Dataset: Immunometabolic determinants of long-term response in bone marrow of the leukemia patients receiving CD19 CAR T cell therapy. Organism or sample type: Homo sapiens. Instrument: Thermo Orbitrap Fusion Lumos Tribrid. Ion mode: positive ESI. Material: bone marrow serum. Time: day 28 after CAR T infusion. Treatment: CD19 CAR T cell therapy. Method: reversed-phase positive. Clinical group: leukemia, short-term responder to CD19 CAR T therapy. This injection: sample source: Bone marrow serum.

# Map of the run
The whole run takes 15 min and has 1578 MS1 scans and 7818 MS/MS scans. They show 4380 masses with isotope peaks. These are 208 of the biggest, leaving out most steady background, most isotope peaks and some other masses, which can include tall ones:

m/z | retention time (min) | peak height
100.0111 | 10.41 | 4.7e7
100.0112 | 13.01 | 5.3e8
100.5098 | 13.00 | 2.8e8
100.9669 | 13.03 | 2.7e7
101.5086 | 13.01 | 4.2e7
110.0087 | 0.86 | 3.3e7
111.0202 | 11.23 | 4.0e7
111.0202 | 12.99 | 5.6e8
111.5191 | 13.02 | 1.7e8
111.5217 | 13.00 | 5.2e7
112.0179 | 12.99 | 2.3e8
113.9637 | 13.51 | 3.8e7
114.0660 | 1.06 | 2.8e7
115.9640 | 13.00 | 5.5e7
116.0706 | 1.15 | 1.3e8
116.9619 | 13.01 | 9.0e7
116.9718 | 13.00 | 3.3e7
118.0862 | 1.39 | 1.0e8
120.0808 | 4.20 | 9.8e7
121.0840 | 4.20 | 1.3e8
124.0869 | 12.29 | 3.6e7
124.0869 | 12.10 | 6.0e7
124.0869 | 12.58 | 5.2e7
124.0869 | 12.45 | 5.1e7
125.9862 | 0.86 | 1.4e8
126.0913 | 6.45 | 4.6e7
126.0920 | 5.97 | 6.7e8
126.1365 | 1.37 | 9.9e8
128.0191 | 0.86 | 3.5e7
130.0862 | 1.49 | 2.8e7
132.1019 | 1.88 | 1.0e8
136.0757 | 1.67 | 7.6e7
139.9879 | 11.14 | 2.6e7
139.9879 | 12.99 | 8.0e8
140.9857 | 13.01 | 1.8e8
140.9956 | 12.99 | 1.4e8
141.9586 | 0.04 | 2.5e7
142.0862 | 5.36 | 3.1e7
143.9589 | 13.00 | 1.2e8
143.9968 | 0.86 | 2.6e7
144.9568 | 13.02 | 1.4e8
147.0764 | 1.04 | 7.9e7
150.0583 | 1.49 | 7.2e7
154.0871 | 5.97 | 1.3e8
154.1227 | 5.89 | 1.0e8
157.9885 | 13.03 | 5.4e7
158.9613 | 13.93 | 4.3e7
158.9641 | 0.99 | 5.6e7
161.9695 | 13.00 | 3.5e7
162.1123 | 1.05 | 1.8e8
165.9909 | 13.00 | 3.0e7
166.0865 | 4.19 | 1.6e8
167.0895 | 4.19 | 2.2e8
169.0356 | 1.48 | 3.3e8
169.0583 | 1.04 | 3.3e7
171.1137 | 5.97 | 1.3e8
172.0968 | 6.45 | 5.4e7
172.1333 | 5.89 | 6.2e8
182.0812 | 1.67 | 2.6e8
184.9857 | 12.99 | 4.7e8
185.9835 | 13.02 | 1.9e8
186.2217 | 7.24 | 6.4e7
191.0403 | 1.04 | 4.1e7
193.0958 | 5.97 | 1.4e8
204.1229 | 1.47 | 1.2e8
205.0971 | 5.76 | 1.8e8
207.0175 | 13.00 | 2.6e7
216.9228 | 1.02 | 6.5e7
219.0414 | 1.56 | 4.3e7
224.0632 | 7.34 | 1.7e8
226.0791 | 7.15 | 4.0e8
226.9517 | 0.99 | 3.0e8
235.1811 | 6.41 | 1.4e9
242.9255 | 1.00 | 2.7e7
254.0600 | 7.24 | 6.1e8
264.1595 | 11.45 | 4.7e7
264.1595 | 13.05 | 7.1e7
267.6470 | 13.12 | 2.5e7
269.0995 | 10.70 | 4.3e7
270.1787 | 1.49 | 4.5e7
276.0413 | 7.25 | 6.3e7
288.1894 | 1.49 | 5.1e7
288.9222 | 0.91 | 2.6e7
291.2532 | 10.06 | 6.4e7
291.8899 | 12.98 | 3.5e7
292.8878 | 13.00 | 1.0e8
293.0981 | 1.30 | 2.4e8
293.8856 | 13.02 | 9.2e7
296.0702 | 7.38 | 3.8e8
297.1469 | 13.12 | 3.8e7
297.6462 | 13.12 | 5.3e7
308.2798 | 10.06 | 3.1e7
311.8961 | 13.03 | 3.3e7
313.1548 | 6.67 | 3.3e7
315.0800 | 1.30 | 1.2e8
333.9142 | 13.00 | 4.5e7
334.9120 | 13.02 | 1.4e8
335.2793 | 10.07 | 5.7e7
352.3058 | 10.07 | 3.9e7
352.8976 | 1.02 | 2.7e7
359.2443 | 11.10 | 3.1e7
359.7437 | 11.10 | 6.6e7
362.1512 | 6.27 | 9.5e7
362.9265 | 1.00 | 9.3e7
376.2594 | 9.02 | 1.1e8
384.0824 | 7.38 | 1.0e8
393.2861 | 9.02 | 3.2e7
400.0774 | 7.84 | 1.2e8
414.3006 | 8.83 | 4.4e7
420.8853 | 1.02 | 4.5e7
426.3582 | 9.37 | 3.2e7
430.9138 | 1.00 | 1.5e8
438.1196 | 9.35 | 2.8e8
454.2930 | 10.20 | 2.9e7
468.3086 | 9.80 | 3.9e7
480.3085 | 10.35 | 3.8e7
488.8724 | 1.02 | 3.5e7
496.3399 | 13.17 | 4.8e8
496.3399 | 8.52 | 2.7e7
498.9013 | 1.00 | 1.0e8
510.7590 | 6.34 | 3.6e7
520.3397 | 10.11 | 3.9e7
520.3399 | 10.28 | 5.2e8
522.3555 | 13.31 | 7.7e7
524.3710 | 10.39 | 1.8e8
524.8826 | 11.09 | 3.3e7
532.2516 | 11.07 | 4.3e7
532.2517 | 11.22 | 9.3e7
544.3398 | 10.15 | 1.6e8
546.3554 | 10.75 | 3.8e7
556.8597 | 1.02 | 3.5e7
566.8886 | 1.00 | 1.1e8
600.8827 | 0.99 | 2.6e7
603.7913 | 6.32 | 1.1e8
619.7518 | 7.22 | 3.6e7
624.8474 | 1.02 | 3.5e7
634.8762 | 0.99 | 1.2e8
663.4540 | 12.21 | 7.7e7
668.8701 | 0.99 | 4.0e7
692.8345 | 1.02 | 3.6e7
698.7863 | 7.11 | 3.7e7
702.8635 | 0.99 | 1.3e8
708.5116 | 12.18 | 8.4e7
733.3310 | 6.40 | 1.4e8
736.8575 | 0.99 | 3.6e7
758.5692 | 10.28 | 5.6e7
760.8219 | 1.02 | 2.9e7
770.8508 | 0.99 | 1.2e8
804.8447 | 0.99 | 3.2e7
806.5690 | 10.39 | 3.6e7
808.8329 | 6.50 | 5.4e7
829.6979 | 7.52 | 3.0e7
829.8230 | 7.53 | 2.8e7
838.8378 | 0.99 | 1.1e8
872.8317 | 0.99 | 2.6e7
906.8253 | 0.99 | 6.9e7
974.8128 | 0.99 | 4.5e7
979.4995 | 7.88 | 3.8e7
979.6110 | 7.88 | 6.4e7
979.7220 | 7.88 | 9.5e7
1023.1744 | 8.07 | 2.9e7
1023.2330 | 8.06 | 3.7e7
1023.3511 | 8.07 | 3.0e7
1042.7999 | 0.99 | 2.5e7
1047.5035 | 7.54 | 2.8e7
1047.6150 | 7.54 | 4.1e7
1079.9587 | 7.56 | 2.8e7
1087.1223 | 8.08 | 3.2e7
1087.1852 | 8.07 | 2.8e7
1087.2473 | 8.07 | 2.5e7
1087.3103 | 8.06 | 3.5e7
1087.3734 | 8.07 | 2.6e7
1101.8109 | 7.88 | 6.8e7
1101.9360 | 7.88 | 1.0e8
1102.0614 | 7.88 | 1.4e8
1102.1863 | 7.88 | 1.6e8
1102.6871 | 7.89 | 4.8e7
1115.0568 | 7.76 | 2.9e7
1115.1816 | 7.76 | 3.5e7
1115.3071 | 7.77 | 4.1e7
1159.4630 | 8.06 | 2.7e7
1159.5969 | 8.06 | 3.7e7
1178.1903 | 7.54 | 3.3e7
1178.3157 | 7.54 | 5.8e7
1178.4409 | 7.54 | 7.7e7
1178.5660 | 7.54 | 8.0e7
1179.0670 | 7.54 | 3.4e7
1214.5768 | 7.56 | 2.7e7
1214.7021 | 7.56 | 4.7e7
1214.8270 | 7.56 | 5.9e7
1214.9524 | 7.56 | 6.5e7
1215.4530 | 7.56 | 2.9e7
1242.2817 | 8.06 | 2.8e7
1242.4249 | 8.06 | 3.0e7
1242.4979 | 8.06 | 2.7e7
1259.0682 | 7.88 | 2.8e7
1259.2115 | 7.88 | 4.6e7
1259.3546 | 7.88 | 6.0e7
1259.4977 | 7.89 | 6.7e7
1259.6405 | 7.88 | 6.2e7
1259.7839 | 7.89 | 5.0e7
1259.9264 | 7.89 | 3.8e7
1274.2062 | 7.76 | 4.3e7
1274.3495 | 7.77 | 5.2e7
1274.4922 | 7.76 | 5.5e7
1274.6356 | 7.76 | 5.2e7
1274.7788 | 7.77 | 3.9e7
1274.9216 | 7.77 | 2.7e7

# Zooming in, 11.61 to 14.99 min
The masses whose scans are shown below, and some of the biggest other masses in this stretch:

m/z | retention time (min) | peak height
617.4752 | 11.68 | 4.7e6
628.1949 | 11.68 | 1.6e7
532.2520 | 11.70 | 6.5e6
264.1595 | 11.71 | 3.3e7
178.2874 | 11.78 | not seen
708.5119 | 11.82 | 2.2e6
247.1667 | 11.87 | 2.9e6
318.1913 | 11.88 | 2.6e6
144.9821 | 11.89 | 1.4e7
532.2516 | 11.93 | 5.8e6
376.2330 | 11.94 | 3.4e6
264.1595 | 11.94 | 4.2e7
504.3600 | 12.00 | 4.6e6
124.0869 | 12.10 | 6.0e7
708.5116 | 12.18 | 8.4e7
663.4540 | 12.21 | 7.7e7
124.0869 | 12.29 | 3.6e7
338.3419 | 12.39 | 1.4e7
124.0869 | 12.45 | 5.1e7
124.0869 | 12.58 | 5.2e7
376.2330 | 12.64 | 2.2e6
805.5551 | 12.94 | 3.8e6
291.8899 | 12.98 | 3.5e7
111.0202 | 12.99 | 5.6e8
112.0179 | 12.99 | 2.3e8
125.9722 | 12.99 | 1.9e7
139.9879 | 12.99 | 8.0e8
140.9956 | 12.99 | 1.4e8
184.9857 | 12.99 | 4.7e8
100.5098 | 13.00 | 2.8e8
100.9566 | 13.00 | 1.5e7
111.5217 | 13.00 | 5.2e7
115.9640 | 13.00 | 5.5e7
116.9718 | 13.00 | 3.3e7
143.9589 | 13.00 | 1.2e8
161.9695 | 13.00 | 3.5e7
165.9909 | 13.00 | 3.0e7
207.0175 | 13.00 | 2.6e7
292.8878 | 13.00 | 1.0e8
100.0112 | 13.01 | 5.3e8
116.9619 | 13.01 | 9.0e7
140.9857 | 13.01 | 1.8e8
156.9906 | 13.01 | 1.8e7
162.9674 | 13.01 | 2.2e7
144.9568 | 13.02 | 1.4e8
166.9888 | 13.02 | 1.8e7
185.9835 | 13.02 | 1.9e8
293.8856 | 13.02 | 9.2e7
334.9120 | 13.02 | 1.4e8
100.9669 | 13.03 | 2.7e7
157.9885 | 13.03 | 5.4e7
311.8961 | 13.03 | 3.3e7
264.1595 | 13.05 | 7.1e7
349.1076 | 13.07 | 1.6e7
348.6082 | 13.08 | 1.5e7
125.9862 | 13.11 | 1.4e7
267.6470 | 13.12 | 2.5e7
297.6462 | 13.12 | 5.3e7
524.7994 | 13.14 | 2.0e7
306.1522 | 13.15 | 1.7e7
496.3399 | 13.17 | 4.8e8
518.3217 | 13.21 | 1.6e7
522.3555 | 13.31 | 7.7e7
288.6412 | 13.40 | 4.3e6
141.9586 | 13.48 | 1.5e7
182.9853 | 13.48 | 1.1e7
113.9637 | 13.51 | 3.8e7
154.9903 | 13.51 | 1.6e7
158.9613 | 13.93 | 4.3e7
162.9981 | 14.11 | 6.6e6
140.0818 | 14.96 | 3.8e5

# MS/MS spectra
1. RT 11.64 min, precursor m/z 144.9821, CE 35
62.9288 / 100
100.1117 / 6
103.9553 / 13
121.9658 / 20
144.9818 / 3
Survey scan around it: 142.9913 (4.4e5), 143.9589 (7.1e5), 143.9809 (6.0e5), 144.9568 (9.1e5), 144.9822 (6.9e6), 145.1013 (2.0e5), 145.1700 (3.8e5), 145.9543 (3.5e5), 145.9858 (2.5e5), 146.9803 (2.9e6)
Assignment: Likely inorganic or metal-containing ion. (p = 0.80)

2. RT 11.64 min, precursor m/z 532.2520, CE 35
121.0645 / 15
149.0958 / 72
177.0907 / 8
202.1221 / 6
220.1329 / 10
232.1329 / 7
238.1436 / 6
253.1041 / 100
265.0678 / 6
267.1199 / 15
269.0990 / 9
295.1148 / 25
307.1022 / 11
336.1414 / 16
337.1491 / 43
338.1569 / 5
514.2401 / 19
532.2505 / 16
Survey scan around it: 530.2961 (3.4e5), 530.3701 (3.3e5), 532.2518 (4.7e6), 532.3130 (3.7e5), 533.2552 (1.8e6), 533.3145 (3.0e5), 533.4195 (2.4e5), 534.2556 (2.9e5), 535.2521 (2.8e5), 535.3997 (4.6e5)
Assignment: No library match. Ranked ion formulas (unconfirmed): C26H39NNaO9+ 0.78. The first would be C26H39NO9 as [M+Na]+. Assuming C26H39NNaO9+: assigned product ions: 514.2401 C26H37NNaO8+, 338.1569 C15H25NNaO6+, 337.1491 C14H25O9+, 336.1414 C15H23NNaO6+, 307.1022 C12H19O9+, 295.1148 C13H20NaO6+, 269.0990 C11H18NaO6+, 267.1199 C12H20NaO5+, 265.0678 C11H14NaO6+, 253.1041 C11H18NaO5+, 238.1436 C13H20NO3+, 232.1329 C14H18NO2+, 220.1329 C13H18NO2+, 202.1221 C13H16NO+, 177.0907 C11H13O2+, 149.0958 C10H13O+, 121.0645 C8H9O+. Precursor loses H2O to 514.2401.

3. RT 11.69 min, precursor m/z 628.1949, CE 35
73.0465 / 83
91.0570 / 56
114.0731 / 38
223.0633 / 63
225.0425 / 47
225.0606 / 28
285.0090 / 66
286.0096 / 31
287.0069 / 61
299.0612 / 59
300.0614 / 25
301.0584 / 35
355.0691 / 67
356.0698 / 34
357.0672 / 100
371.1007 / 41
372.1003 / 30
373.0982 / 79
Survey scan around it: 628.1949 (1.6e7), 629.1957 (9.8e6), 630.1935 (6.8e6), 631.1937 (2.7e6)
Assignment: Likely siloxane background ion. This scan alone may not settle the call. (p = 0.93)

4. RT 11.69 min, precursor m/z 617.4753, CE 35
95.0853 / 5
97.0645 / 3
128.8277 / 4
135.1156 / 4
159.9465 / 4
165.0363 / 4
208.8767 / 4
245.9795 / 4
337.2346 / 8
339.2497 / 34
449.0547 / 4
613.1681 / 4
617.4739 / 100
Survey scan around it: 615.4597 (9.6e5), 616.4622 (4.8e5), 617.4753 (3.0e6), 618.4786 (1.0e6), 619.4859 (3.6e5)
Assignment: Likely formula C36H66O6 ([M+Na]+, ion C36H66NaO6+). Another ion of the same compound would help confirm this. (p = 0.75).
Peak formulas, by exact mass: 617.4739 C36H66NaO6+ (precursor); 339.2497 C18H36NaO4+; 337.2346 C18H34NaO4+; 135.1156 C10H15+; 97.0645 C6H9O+; 95.0853 C7H11+

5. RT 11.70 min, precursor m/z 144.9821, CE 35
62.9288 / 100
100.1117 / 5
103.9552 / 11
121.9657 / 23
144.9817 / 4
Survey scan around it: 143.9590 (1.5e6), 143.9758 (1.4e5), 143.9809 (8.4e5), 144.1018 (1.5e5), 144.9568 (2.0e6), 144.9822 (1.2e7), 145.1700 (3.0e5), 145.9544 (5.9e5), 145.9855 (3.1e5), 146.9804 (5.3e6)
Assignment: Likely inorganic or metal-containing ion. (p = 0.80)

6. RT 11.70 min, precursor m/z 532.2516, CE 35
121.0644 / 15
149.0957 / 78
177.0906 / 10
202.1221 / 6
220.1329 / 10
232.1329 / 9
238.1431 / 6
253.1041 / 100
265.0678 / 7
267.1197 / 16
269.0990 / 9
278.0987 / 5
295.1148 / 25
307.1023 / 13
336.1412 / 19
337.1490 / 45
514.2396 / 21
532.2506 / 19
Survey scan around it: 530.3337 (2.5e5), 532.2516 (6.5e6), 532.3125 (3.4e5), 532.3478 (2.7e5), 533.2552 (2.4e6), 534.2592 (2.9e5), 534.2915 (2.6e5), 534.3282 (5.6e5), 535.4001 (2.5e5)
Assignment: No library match. Ranked ion formulas (unconfirmed): C26H39NNaO9+ 0.78. The first would be C26H39NO9 as [M+Na]+. Assuming C26H39NNaO9+: fragment formulas: 514.2396 C26H37NNaO8+, 337.1490 C14H25O9+, 336.1412 C15H23NNaO6+, 307.1023 C12H19O9+, 295.1148 C13H20NaO6+, 278.0987 C12H17NNaO5+, 269.0990 C11H18NaO6+, 267.1197 C12H20NaO5+, 265.0678 C11H14NaO6+, 253.1041 C11H18NaO5+, 238.1431 C13H20NO3+, 232.1329 C14H18NO2+, 220.1329 C13H18NO2+, 202.1221 C13H16NO+, 177.0906 C11H13O2+, 149.0957 C10H13O+, 121.0644 C8H9O+. Precursor loses H2O to 514.2396.

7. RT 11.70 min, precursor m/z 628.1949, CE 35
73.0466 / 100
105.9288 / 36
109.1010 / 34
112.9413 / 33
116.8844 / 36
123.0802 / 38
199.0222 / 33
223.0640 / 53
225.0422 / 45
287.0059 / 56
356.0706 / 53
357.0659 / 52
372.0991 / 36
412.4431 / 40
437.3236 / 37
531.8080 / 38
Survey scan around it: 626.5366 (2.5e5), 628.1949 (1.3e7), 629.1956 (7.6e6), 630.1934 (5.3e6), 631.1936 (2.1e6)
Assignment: Likely siloxane background ion. This scan alone may not settle the call. (p = 0.93)

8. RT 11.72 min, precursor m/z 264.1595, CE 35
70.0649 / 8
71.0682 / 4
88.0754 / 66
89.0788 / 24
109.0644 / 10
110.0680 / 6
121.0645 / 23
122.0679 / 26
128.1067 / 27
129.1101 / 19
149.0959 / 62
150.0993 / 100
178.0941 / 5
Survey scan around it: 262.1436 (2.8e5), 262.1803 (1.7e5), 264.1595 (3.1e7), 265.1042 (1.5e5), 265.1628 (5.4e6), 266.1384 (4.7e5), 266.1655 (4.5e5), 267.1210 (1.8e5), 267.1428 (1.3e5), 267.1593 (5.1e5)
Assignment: Likely formula C15H21NO3 ([M+H]+, ion C15H22NO3+). (p = 0.96).
Candidates for C15H21NO3 [M+H]+, with the chance of each: 1-(4-methoxyphenyl)-2-methyl-2-morpholin-4-ylpropan-1-one, COc1ccc(C(=O)C(C)(C)N2CCOCC2)cc1: 27%; 1-(3-methoxyphenyl)-2-methyl-2-morpholin-4-ylpropan-1-one, COc1cccc(C(=O)C(C)(C)N2CCOCC2)c1: 5%; 2-(4-methoxyphenyl)-2-methyl-1-morpholin-4-ylpropan-1-one, COc1ccc(C(C)(C)C(=O)N2CCOCC2)cc1: 4%; other: 64%
Peak formulas, by exact mass: 149.0959 C10H13O+; 128.1067 C7H14NO+; 121.0645 C8H9O+; 109.0644 C7H9O+; 88.0754 C4H10NO+; 70.0649 C4H8N+

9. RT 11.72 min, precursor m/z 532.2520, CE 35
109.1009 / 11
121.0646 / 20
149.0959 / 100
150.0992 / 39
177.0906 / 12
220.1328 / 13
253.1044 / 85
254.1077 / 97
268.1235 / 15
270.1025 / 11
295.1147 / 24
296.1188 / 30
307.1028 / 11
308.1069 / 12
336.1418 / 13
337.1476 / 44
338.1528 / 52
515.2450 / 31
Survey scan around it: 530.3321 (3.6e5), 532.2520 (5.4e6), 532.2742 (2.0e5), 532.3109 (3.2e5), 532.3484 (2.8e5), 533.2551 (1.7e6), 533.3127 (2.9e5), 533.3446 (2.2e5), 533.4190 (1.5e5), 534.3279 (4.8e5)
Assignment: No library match. Formula: undetermined.

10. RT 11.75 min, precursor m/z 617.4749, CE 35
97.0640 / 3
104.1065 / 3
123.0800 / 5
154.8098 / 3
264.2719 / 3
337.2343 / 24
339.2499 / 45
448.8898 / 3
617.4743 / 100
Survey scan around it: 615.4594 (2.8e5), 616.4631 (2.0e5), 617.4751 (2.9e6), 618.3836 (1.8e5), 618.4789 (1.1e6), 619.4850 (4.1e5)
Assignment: Likely formula C36H66O6 ([M+Na]+, ion C36H66NaO6+). Another ion of the same compound would help confirm this. (p = 0.75).
Peak formulas, by exact mass: 617.4743 C36H66NaO6+ (precursor); 339.2499 C18H36NaO4+; 337.2343 C18H34NaO4+; 123.0800 C8H11O+; 97.0640 C6H9O+

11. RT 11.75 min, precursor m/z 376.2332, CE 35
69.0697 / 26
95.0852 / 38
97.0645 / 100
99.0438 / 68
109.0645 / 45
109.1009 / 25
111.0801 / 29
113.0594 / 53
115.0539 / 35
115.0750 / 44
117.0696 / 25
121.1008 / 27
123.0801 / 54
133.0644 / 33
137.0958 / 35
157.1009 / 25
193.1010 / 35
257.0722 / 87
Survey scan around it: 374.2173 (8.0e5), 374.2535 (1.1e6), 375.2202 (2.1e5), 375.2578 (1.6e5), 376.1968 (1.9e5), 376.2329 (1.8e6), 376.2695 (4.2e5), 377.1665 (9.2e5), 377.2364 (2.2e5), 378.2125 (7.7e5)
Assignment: Likely formula C18H30O7 ([M+NH4]+, ion C18H34NO7+). (p = 0.75).
Peak formulas, by exact mass: 193.1010 C15H13+; 157.1009 C12H13+; 137.0958 C9H13O+; 133.0644 C9H9O+; 123.0801 C8H11O+; 121.1008 C9H13+; 117.0696 C9H9+; 115.0750 C6H11O2+; 115.0539 C9H7+; 113.0594 C6H9O2+; 111.0801 C7H11O+; 109.1009 C8H13+; 109.0645 C7H9O+; 99.0438 C5H7O2+; 97.0645 C6H9O+; 95.0852 C7H11+; 69.0697 C5H9+

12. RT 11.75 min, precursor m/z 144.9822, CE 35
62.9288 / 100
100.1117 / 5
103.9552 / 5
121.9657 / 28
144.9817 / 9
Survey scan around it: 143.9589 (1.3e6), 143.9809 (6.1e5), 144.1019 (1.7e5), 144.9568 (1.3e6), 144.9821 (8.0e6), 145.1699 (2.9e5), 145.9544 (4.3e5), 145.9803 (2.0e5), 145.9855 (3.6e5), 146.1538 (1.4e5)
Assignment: Likely inorganic or metal-containing ion. (p = 0.80)

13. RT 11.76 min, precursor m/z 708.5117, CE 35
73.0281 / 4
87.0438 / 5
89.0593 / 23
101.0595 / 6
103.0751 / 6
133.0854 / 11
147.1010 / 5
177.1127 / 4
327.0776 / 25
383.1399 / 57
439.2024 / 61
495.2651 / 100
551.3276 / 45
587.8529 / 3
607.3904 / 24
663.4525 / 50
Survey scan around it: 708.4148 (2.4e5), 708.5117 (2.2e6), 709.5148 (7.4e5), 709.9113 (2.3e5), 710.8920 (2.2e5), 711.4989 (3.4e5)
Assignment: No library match. Formula: undetermined. Precursor loses C2H7N to 663.4525.

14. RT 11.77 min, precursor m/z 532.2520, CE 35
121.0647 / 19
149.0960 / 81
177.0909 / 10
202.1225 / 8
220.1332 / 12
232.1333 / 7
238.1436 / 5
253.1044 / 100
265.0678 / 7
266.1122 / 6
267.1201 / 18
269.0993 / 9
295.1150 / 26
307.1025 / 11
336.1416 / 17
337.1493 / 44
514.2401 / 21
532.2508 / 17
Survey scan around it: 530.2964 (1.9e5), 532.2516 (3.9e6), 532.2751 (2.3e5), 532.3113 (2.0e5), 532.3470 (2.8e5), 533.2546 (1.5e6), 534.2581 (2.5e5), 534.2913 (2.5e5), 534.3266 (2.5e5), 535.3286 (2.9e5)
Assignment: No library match. Ranked ion formulas (unconfirmed): C26H39NNaO9+ 0.81. The first would be C26H39NO9 as [M+Na]+. Assuming C26H39NNaO9+: fragment formulas: 514.2401 C26H37NNaO8+, 336.1416 C15H23NNaO6+, 295.1150 C13H20NaO6+, 269.0993 C11H18NaO6+, 267.1201 C12H20NaO5+, 265.0678 C11H14NaO6+, 253.1044 C11H18NaO5+, 238.1436 C13H20NO3+, 232.1333 C14H18NO2+, 220.1332 C13H18NO2+, 202.1225 C13H16NO+, 177.0909 C11H13O2+, 149.0960 C10H13O+, 121.0647 C8H9O+. Precursor loses H2O to 514.2401.

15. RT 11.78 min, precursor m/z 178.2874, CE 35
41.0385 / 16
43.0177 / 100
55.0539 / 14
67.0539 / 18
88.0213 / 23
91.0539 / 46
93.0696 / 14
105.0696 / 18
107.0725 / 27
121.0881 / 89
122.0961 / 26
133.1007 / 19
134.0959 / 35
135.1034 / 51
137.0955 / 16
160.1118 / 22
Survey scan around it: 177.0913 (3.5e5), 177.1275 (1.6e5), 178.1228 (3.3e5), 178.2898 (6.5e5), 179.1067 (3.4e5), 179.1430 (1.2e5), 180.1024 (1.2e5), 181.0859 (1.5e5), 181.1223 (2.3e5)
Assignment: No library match. Formula: undetermined.

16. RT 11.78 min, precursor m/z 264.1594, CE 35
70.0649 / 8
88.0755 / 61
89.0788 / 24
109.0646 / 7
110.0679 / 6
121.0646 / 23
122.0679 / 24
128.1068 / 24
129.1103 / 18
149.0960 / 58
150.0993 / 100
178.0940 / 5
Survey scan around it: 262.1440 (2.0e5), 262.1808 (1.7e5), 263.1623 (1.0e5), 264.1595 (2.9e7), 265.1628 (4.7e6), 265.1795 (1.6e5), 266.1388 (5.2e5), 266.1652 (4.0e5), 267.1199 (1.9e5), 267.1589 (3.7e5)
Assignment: Likely formula C15H21NO3 ([M+H]+, ion C15H22NO3+). (p = 0.96).
Candidates for C15H21NO3 [M+H]+, with the chance of each: 1-(4-methoxyphenyl)-2-methyl-2-morpholin-4-ylpropan-1-one, COc1ccc(C(=O)C(C)(C)N2CCOCC2)cc1: 27%; 1-(3-methoxyphenyl)-2-methyl-2-morpholin-4-ylpropan-1-one, COc1cccc(C(=O)C(C)(C)N2CCOCC2)c1: 5%; 2-(4-methoxyphenyl)-2-methyl-1-morpholin-4-ylpropan-1-one, COc1ccc(C(C)(C)C(=O)N2CCOCC2)cc1: 4%; other: 64%
Peak formulas, by exact mass: 149.0960 C10H13O+; 128.1068 C7H14NO+; 121.0646 C8H9O+; 109.0646 C7H9O+; 88.0755 C4H10NO+; 70.0649 C4H8N+

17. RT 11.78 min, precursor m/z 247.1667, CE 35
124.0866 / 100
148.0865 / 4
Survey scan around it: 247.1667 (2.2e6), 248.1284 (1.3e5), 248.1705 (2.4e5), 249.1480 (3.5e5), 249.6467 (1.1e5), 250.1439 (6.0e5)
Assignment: Best ion formula, uncertain: C12H19N6+. (p = 0.74).
Peak formulas, by exact mass: 124.0866 C6H10N3+

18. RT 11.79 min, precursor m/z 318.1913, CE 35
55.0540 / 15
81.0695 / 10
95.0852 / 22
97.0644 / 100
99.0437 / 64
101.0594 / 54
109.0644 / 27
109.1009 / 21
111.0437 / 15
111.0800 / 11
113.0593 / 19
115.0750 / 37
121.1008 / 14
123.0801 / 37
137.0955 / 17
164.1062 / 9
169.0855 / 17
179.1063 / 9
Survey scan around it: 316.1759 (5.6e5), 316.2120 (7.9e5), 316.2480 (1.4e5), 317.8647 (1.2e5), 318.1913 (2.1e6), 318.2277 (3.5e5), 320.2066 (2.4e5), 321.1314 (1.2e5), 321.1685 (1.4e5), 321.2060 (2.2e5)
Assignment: Likely formula C15H24O6 ([M+NH4]+, ion C15H28NO6+). (p = 0.88).
Candidates for C15H24O6 [M+NH4]+, with the chance of each: CC=COC1C(C2COC(C)(C)O2)OC2OC(C)(C)OC21: 11%; other: 89%
Peak formulas, by exact mass: 169.0855 C9H13O3+; 164.1062 C10H14NO+; 137.0955 C9H13O+; 123.0801 C8H11O+; 121.1008 C9H13+; 115.0750 C6H11O2+; 113.0593 C6H9O2+; 111.0800 C7H11O+; 111.0437 C6H7O2+; 109.1009 C8H13+; 109.0644 C7H9O+; 101.0594 C5H9O2+; 99.0437 C5H7O2+; 97.0644 C6H9O+; 95.0852 C7H11+; 81.0695 C6H9+; 55.0540 C4H7+

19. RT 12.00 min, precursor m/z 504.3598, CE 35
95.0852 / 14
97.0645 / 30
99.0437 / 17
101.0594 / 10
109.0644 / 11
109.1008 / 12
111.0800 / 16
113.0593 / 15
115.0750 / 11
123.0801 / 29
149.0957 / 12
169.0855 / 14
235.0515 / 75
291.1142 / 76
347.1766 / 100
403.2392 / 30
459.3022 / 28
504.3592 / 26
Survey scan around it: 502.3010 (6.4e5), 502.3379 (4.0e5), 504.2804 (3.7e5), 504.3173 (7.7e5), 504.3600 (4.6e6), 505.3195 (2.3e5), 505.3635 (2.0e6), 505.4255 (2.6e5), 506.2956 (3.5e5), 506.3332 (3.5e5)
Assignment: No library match. Ranked ion formulas (unconfirmed): C30H51NO3P+ 0.18.

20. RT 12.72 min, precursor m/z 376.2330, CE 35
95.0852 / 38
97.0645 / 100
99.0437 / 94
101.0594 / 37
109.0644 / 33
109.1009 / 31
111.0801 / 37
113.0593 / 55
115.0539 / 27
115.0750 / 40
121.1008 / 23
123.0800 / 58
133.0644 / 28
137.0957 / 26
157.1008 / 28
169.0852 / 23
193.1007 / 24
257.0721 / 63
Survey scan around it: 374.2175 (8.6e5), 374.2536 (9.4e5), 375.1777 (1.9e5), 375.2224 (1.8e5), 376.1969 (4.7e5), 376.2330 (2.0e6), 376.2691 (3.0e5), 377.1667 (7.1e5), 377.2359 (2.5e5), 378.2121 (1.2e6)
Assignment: Likely formula C18H30O7 ([M+NH4]+, ion C18H34NO7+). (p = 0.75).
Peak formulas, by exact mass: 193.1007 C15H13+; 169.0852 C9H13O3+; 157.1008 C12H13+; 137.0957 C9H13O+; 133.0644 C9H9O+; 123.0800 C8H11O+; 121.1008 C9H13+; 115.0750 C6H11O2+; 115.0539 C9H7+; 113.0593 C6H9O2+; 111.0801 C7H11O+; 109.1009 C8H13+; 109.0644 C7H9O+; 101.0594 C5H9O2+; 99.0437 C5H7O2+; 97.0645 C6H9O+; 95.0852 C7H11+

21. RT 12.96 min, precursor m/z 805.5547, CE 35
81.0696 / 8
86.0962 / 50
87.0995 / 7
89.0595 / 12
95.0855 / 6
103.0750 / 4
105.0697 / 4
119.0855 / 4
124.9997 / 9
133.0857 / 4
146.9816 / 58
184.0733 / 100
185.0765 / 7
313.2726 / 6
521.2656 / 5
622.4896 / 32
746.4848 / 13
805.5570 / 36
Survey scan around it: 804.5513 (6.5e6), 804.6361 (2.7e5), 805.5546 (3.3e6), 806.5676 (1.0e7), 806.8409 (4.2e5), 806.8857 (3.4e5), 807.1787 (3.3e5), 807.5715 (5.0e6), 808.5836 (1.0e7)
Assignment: Best ion formula, uncertain: C44H80NNaO8P+. What was isolated is the M+1 isotope of that ion. (p = 0.86)

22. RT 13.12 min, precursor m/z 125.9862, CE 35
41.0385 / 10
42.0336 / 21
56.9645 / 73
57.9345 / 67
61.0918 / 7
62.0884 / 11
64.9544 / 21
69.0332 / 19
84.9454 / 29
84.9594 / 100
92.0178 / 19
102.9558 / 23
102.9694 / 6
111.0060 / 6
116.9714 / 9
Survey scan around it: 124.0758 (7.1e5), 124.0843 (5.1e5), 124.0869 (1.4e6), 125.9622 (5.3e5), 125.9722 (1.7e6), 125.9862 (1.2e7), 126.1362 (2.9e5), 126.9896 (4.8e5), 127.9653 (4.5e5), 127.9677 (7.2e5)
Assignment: Likely inorganic or metal-containing ion. (p = 0.80)

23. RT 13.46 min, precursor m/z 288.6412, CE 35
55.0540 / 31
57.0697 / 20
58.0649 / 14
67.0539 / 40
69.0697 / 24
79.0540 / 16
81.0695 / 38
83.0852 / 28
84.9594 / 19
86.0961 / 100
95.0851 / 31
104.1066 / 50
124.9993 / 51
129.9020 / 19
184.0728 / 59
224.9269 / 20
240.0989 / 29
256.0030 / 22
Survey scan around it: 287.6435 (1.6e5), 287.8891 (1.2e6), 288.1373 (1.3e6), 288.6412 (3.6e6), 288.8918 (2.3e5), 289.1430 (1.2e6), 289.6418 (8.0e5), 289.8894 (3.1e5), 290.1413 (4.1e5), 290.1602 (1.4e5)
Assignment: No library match. Formula: undetermined.

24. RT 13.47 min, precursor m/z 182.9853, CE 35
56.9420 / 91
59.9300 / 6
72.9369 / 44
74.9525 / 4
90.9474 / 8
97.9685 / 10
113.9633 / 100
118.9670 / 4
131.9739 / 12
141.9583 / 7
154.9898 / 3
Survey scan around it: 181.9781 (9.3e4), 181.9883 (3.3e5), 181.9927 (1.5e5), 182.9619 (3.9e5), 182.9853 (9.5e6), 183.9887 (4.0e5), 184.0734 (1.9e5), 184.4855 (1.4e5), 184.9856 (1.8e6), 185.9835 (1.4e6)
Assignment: Likely inorganic or metal-containing ion. (p = 0.80)

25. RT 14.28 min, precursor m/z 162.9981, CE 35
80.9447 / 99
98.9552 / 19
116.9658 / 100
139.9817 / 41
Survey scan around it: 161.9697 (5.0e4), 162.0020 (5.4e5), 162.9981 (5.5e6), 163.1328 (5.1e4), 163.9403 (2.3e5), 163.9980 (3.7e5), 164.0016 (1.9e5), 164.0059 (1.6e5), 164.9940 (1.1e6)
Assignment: Likely inorganic or metal-containing ion. (p = 0.80)

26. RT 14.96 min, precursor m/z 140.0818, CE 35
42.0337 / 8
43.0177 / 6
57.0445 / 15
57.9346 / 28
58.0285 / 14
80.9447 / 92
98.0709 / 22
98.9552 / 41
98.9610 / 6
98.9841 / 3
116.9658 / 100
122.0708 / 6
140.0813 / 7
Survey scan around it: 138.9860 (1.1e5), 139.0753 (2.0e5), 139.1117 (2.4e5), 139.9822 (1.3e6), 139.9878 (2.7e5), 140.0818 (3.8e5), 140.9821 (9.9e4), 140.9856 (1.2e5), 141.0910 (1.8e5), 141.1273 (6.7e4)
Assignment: Likely formula C6H9N3O ([M+H]+, ion C6H10N3O+). Some main peaks are unassigned, so the spectrum may be mixed. The spectrum may be mixed.

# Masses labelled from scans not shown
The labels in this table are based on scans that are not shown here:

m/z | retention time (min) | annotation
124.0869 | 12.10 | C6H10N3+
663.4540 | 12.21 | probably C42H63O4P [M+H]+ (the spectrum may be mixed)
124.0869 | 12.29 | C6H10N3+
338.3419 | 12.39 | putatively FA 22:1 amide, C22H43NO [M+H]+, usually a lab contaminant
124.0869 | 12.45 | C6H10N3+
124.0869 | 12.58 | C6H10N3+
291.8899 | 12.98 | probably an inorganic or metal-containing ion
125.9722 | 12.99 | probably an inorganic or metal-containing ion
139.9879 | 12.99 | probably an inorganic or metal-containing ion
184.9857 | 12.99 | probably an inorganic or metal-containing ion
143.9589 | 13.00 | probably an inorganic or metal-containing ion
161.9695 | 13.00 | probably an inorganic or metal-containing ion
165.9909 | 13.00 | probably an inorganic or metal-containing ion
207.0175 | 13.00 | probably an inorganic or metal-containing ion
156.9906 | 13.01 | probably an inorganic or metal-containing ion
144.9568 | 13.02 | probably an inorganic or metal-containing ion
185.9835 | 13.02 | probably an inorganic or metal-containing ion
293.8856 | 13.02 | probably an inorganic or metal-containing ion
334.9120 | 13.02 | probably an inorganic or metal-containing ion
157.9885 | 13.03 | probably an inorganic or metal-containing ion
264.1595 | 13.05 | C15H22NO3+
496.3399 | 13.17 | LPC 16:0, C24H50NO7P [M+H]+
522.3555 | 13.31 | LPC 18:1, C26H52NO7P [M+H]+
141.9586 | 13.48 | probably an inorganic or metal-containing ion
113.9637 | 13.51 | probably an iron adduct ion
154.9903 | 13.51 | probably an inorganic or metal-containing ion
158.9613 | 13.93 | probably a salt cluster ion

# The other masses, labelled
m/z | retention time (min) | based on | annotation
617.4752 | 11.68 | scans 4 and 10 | probably C36H66O6 [M+Na]+
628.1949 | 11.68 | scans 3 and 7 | probably a siloxane background ion
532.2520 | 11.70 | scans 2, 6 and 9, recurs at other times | unknown (perhaps background, or a peak's tail)
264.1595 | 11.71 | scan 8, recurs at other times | probably C15H21NO3 [M+H]+ (perhaps background, or a peak's tail)
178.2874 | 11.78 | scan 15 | unknown
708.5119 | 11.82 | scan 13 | unknown
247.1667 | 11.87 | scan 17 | tentatively C12H19N6+
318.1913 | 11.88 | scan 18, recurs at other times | probably C15H24O6 [M+NH4]+ (perhaps background, or a peak's tail)
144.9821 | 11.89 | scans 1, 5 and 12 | probably an inorganic or metal-containing ion
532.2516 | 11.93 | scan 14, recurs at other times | unknown (perhaps background, or a peak's tail)
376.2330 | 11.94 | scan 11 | probably C18H30O7 [M+NH4]+
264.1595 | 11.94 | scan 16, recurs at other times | probably C15H21NO3 [M+H]+ (perhaps background, or a peak's tail)
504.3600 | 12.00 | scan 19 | unknown
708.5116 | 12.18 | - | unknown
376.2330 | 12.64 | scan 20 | probably C18H30O7 [M+NH4]+
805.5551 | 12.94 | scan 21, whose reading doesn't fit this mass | unknown
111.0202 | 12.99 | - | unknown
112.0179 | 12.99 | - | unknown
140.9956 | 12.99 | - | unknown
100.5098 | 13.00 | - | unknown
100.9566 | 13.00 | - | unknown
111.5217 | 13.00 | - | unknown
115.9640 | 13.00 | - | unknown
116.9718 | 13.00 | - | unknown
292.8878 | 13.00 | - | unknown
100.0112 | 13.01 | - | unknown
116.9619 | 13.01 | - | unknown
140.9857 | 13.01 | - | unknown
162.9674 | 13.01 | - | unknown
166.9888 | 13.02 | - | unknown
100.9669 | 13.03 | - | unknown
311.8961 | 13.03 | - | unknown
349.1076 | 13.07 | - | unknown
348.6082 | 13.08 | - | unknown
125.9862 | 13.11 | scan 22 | probably an inorganic or metal-containing ion
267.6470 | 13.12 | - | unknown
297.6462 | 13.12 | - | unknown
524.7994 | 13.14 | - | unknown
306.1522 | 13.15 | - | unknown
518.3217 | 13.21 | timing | probably [M+Na]+ of the molecule that gives 496.3399 (LPC 16:0)
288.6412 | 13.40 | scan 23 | unknown
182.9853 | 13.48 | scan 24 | probably an inorganic or metal-containing ion
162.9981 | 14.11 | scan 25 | probably an inorganic or metal-containing ion
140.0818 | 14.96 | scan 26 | probably C6H9N3O [M+H]+ (the spectrum may be mixed)

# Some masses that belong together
- At 13.17 min, 2 masses probably come from one molecule, LPC 16:0 (C24H50NO7P): 496.3399 [M+H]+ and 518.3217 [M+Na]+.